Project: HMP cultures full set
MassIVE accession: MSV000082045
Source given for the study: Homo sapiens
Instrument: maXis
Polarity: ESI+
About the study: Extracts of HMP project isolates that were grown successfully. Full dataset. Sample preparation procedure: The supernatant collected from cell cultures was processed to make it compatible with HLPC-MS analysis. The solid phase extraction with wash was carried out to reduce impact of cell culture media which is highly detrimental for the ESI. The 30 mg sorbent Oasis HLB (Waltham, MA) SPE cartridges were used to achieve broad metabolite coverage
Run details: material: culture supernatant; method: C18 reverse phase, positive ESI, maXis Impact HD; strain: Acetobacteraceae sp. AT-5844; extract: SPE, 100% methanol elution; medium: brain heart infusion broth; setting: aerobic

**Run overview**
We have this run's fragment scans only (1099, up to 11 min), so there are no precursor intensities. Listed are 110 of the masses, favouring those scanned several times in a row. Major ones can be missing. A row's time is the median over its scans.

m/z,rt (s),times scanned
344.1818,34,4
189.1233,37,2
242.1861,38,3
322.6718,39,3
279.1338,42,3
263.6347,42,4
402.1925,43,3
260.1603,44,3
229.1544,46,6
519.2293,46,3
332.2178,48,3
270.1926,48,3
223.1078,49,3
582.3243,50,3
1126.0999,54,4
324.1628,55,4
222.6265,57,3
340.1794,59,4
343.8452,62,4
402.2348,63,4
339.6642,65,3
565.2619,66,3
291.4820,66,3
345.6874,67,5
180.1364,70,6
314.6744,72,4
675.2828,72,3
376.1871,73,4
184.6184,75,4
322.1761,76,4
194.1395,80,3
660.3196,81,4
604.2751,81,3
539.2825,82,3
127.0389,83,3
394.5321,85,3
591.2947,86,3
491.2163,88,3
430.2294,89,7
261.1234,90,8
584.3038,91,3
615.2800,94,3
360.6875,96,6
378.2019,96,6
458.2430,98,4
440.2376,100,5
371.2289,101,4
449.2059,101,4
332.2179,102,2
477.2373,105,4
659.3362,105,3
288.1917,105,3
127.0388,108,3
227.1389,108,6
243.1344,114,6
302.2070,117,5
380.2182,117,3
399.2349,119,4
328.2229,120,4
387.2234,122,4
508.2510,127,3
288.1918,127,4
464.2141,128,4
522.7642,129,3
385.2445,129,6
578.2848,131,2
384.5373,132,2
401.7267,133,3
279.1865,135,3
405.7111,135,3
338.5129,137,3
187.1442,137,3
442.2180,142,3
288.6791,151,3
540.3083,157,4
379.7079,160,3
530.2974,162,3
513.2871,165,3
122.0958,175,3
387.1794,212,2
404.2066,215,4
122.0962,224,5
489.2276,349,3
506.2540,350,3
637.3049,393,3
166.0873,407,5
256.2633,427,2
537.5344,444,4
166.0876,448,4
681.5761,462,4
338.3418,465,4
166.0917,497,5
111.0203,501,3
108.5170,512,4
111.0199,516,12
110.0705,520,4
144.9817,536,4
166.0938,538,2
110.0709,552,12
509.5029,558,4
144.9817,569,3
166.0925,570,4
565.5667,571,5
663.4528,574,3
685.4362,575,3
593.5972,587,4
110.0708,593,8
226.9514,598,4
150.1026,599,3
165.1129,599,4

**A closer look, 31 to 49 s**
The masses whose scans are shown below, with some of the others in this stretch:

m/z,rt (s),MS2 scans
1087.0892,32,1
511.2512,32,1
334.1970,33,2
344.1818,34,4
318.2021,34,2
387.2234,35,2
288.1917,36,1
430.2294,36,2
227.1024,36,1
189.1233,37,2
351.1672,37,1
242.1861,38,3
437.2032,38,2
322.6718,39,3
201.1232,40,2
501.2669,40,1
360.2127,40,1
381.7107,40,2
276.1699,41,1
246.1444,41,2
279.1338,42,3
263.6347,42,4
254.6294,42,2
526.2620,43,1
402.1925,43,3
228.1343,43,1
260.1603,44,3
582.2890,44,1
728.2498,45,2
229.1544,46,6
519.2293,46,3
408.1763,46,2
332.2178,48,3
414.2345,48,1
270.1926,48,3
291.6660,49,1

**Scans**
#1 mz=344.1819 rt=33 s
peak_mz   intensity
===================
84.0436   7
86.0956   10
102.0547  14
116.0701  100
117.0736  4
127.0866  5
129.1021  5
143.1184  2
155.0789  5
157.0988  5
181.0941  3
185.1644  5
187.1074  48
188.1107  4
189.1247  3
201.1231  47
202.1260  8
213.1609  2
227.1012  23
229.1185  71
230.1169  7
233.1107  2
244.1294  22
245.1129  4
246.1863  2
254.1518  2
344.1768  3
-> [M+H]+ of C15H25N3O6; a weak lead is Val-Glu-Pro, CC(C)C(N)C(=O)NC(CCC(=O)O)C(=O)N1CCCC1C(=O)O or something close to it.

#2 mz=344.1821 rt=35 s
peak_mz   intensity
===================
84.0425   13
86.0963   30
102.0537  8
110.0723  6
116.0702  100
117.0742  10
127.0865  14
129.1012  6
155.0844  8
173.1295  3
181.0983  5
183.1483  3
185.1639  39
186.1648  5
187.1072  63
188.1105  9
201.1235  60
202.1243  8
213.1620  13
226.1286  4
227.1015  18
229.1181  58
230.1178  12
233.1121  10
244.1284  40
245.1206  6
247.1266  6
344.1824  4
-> Assigned ions: 187.1072 C8H15N2O3+, 116.0702 C5H10NO2+. Best ion formula, uncertain: C15H26N3O6+.

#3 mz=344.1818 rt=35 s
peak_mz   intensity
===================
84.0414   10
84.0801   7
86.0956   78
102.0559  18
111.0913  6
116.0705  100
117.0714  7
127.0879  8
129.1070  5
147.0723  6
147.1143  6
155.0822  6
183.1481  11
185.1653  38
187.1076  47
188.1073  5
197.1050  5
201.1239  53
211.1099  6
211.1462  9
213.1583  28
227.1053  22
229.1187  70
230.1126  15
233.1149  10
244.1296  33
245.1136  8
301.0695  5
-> Ion C15H26N3O6+, likely [M+H]+ of C15H25N3O6; structure open. This scan alone may not settle the call.
Structure candidates for C15H25N3O6 [M+H]+, most likely first:
Glu-Val-Pro, CC(C)C(NC(=O)C(N)CCC(=O)O)C(=O)N1CCCC1C(=O)O, p=0.18
not listed, p=0.82

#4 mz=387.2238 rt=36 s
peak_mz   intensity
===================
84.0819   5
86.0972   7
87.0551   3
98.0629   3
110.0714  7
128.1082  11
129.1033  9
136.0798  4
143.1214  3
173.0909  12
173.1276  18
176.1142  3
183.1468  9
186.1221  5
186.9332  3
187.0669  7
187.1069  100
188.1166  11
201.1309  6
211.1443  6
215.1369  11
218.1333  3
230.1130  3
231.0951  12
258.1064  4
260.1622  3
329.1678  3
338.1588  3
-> Best ion formula, uncertain: C17H31N4O6+.
Structure candidates for C17H30N4O6 [M+H]+, most likely first:
CC(C)C(NC(=O)C(N)C(C)O)C(=O)N1CCCC1C(=O)N(C)CC(=O)O, p=0.11
CCC(C)C(NC(=O)C(N)CO)C(=O)N1CCCC1C(=O)NC(C)C(=O)O (in silico), p=0.04
not listed, p=0.85

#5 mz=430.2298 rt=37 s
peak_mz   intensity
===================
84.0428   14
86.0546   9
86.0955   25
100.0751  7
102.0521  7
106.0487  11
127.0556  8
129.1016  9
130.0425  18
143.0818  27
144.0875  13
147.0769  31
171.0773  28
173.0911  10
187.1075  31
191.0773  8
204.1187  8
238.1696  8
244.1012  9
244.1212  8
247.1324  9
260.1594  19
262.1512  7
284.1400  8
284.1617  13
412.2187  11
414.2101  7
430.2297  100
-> Ion C18H32N5O7+, likely [M+H]+ of C18H31N5O7; structure open. This scan alone may not settle the call.

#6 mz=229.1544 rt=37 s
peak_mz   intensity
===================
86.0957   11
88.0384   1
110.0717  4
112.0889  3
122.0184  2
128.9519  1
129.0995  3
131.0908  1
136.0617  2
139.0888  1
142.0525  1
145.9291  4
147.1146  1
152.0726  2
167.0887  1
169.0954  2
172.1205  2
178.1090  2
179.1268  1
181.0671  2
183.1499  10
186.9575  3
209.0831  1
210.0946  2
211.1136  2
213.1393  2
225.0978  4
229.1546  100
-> Ion C11H21N2O3+, likely [M+H]+ of C11H20N2O3; structure open.

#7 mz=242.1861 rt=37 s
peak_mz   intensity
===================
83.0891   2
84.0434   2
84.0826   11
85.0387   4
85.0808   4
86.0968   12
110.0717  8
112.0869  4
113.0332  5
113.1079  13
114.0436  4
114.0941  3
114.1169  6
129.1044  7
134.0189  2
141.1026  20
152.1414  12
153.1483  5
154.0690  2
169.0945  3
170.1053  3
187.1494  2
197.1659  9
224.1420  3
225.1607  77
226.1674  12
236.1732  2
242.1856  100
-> Ion C12H24N3O2+, likely [M+H]+ of C12H23N3O2; structure open.
Structure candidates for C12H23N3O2 [M+H]+, most likely first:
3-(4-aminobutyl)-6-(2-methylpropyl)piperazine-2,5-dione, CC(C)CC1NC(=O)C(CCCCN)NC1=O, p=0.40
3-(4-aminobutyl)-6-[(2S)-butan-2-yl]piperazine-2,5-dione, CCC(C)C1NC(=O)C(CCCCN)NC1=O (in silico), p=0.10
not listed, p=0.50

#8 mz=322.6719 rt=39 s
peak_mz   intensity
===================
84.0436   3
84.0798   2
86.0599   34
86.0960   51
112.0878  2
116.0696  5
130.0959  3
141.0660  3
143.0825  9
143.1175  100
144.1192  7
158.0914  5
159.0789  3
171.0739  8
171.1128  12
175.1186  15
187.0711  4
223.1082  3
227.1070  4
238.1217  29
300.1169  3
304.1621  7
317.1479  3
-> Low-mass fragments fit 86.0960 C5H12N+, 86.0599 C4H8NO+.

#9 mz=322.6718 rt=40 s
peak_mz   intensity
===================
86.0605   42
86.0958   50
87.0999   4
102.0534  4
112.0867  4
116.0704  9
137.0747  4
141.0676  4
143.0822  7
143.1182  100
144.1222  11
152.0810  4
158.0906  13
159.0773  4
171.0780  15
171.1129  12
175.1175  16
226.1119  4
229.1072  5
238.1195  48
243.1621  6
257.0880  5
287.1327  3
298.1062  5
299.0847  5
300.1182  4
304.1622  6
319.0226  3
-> Low-mass fragments fit 116.0704 C5H10NO2+, 86.0958 C5H12N+, 86.0605 C4H8NO+.

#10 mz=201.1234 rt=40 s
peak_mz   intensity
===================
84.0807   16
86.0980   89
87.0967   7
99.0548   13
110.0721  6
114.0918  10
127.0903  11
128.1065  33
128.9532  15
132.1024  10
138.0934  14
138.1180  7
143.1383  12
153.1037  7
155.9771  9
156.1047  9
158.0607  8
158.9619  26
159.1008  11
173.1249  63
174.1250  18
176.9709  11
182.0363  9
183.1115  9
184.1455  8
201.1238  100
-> Best ion formula, uncertain: C9H17N2O3+.

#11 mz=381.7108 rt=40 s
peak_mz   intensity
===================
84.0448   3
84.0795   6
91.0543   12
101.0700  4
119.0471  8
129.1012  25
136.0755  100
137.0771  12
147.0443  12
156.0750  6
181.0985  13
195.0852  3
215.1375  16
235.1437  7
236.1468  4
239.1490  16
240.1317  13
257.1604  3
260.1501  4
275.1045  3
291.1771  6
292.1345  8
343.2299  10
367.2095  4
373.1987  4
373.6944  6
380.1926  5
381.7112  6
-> Low-mass fragments fit 91.0543 C7H7+, 84.0795 C5H10N+.

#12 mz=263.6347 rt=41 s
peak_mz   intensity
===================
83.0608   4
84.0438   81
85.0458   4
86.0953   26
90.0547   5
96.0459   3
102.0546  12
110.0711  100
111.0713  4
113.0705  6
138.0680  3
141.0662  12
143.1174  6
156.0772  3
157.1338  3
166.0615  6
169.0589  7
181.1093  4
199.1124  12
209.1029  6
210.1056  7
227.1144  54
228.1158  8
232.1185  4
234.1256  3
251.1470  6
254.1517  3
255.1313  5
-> Not annotated.

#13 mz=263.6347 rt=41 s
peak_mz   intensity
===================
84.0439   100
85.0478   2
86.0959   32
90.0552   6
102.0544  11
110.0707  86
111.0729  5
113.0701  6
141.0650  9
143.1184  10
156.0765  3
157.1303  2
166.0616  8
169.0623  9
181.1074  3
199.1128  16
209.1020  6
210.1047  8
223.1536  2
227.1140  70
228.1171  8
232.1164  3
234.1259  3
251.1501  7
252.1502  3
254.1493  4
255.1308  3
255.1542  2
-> No confident match or formula.

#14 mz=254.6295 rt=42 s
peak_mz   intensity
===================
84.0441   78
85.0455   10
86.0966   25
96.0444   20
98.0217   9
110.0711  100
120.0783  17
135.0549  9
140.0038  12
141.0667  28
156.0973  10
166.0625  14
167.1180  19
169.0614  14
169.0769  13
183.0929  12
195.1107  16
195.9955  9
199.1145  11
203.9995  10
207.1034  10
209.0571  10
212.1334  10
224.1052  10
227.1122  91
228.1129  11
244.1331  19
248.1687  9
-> No annotation.

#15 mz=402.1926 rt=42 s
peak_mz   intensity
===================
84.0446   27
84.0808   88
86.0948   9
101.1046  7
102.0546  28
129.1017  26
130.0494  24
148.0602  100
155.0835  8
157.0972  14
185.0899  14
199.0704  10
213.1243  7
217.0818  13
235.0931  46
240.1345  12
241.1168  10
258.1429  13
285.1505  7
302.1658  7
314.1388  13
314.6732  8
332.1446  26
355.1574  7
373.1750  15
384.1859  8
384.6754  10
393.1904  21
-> Low-mass fragments fit 130.0494 C5H8NO3+, 102.0546 C4H8NO2+, 84.0808 C5H10N+, 84.0446 C4H6NO+.

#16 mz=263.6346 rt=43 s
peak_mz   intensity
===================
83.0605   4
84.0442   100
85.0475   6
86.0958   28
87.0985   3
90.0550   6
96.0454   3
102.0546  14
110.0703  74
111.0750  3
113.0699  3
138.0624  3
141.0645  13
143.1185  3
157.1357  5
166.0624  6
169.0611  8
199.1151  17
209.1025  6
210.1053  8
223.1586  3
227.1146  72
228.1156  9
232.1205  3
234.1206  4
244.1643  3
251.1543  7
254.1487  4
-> No confident match or formula.

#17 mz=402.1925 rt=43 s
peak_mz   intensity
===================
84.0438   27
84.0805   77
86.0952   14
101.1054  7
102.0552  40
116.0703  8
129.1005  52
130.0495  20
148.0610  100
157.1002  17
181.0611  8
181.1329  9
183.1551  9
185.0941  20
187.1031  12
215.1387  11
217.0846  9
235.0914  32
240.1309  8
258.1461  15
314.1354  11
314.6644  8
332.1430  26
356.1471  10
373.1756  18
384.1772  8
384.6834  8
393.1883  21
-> Low-mass fragments fit 157.1002 C12H13+, 130.0495 C5H8NO3+, 102.0552 C4H8NO2+, 84.0805 C5H10N+, 84.0438 C4H6NO+.

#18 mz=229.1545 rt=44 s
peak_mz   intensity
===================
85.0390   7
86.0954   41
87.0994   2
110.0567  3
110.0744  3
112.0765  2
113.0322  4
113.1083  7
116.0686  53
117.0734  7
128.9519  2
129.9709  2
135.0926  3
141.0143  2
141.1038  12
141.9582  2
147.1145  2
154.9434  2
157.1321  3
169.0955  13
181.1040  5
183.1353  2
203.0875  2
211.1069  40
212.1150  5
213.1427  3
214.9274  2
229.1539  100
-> Ion formula C11H21N2O3+; adduct and structure open. This scan alone may not settle the call.

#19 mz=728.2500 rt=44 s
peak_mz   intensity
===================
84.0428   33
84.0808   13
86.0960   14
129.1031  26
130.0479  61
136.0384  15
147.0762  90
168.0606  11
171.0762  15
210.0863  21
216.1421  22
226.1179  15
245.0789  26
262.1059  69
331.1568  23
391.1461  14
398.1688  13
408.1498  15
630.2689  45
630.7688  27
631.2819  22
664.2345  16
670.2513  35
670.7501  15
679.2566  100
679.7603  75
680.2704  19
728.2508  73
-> Precursor loses CH2O2 + H2O to 664.2345, H3PO4 to 630.2689. Low-mass fragments fit 129.1031 C6H13N2O+, 86.0960 C5H12N+, 84.0808 C5H10N+.

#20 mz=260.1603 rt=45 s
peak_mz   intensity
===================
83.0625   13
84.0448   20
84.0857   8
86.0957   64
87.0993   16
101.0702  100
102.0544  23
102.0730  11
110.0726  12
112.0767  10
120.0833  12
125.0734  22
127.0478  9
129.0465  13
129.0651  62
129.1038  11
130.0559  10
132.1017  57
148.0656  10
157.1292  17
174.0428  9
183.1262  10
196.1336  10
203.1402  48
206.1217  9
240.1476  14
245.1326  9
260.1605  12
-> Assigned ions: 101.0702 C4H9N2O+, 86.0957 C5H12N+. Ion C11H22N3O4+, likely [M+H]+ of C11H21N3O4; structure open.
Structure candidates for C11H21N3O4 [M+H]+, most likely first:
Gln-Leu, CC(C)CC(NC(=O)C(N)CCC(N)=O)C(=O)O, p=0.08
Gln-Ile, CCC(C)C(NC(=O)C(N)CCC(N)=O)C(=O)O, p=0.06
CC(C)CC(NC(=O)CN(C)C(=O)CN)C(=O)O (in silico), p=0.03
not listed, p=0.83

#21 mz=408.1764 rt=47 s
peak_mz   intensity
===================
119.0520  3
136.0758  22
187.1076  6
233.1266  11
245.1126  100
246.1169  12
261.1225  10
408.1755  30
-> [M+H]+ of C19H25N3O7; probably Tyr-Pro-Glu, NC(Cc1ccc(O)cc1)C(=O)N1CCCC1C(=O)NC(CCC(=O)O)C(=O)O or a near isomer.

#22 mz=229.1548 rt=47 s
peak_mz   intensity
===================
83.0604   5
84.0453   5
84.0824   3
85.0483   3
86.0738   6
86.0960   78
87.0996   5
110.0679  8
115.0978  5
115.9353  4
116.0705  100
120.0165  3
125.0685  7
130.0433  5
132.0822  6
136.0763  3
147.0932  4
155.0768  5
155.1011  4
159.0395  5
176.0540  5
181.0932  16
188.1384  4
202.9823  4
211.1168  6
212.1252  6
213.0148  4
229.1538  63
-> Ion C11H21N2O3+, likely [M+H]+ of C11H20N2O3; structure open.
Structure candidates for C11H20N2O3 [M+H]+, most likely first:
H-Ile-Pro-OH, CCC(C)C(N)C(=O)N1CCCC1C(=O)O, p=0.13
Leucylproline, CC(C)CC(N)C(=O)N1CCCC1C(=O)O, p=0.07
not listed, p=0.80

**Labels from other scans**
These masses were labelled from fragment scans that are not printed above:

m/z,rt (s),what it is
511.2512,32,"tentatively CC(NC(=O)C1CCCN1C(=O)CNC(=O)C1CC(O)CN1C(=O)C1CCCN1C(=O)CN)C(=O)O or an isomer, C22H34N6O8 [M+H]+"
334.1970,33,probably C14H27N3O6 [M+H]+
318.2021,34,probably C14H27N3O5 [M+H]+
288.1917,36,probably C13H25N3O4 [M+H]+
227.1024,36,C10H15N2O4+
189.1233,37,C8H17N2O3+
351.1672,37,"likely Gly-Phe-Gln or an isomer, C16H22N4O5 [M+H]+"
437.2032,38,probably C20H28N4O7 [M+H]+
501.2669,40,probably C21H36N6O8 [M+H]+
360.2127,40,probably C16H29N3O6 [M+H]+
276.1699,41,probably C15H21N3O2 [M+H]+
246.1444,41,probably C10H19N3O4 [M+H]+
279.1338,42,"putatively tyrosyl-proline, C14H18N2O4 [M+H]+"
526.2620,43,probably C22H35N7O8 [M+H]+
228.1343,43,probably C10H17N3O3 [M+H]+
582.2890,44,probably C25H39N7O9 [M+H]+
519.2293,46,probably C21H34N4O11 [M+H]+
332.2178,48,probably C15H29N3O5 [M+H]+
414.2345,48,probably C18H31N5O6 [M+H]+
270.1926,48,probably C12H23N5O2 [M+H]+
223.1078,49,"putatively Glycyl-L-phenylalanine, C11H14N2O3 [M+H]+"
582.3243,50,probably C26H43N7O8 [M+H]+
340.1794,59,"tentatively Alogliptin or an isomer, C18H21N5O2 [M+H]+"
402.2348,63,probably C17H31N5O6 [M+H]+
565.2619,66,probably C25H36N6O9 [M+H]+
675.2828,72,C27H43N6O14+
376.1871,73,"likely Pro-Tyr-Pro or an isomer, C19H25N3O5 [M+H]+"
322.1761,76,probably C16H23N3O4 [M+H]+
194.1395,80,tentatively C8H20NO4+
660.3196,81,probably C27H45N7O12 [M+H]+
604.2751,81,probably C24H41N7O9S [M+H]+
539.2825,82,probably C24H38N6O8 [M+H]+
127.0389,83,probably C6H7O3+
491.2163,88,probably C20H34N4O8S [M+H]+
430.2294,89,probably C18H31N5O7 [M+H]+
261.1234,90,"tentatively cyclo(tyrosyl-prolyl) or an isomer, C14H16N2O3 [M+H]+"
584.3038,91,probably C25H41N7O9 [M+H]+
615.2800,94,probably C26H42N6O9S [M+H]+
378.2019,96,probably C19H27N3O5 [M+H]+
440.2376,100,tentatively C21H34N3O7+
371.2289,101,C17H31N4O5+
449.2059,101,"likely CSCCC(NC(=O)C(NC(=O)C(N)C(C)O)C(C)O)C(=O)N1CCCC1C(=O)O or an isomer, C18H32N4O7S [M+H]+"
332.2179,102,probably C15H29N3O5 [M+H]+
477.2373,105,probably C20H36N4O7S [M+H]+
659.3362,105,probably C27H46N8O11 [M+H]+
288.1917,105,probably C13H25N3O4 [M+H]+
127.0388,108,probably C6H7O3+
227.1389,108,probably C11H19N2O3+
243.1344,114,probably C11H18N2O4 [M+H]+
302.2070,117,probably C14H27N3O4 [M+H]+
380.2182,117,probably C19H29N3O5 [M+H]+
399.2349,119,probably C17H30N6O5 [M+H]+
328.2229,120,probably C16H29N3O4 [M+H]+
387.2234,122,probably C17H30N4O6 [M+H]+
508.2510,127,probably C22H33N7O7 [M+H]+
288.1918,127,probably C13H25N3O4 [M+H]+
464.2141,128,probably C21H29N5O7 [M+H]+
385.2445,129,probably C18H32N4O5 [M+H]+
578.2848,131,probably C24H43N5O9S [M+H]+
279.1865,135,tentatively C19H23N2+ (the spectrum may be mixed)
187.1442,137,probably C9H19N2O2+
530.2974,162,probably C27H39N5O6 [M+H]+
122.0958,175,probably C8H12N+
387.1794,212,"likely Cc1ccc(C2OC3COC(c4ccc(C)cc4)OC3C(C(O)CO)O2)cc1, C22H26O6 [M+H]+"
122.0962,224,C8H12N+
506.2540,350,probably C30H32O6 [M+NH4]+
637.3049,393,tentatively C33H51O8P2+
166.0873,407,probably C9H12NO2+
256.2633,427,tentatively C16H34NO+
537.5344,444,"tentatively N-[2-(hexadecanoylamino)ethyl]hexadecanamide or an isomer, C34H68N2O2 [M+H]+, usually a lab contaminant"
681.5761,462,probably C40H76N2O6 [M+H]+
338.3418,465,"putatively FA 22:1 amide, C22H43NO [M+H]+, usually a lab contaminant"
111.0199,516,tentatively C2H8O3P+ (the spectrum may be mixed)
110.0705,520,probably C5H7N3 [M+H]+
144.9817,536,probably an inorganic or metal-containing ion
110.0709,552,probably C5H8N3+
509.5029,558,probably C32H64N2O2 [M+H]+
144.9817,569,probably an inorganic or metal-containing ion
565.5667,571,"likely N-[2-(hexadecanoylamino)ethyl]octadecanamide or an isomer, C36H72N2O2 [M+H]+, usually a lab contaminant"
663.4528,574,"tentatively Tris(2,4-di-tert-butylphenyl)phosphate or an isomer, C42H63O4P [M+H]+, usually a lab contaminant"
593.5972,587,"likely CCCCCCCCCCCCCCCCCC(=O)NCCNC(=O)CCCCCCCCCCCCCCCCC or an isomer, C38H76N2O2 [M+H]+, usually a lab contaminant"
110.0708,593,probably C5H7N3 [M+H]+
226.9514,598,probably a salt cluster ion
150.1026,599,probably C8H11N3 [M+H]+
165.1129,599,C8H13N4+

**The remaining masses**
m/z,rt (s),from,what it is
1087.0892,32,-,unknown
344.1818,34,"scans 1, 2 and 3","tentatively Val-Glu-Pro or an isomer, C15H25N3O6 [M+H]+"
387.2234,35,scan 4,tentatively C17H31N4O6+
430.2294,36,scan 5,probably C18H31N5O7 [M+H]+
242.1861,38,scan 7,probably C12H23N3O2 [M+H]+
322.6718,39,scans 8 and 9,unknown
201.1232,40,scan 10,tentatively C9H17N2O3+
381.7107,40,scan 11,unknown
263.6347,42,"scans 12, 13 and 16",unknown
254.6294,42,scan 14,unknown
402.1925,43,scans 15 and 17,unknown
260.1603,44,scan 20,probably C11H21N3O4 [M+H]+
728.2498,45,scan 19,unknown
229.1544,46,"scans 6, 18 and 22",probably C11H20N2O3 [M+H]+
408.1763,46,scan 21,"likely Tyr-Pro-Glu or an isomer, C19H25N3O7 [M+H]+"
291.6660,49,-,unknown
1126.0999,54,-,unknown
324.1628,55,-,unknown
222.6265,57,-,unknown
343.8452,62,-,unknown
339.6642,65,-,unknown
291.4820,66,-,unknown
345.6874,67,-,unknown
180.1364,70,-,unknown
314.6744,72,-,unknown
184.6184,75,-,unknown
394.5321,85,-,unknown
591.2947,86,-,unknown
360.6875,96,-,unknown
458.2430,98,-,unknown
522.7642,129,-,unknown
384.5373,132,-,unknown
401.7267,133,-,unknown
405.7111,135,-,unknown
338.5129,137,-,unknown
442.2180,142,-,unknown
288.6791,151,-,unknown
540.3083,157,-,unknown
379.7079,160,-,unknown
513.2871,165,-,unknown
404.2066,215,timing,probably [M+NH4]+ of the molecule that gives 387.1794 (C22H26O6)
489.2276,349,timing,probably [M+H]+ of the molecule that gives 506.2540 (C30H32O6)
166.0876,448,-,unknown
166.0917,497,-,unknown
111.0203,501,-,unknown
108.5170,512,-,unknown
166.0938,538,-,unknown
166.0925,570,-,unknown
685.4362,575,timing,"probably [M+Na]+ of the molecule that gives 663.4528 (tentatively Tris(2,4-di-tert-butylphenyl)phosphate or an isomer), usually a lab contaminant"

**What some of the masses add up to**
- At 212 s, 2 masses probably come from one molecule, likely Cc1ccc(C2OC3COC(c4ccc(C)cc4)OC3C(C(O)CO)O2)cc1 (C22H26O6): 387.1794 [M+H]+ and 404.2066 [M+NH4]+.
- At 350 s, 2 masses probably come from one molecule, C30H32O6: 506.2540 [M+NH4]+ and 489.2276 [M+H]+.
- At 574 s, 2 masses probably come from one molecule, tentatively Tris(2,4-di-tert-butylphenyl)phosphate or an isomer (C42H63O4P), usually a lab contaminant: 663.4528 [M+H]+ and 685.4362 [M+Na]+.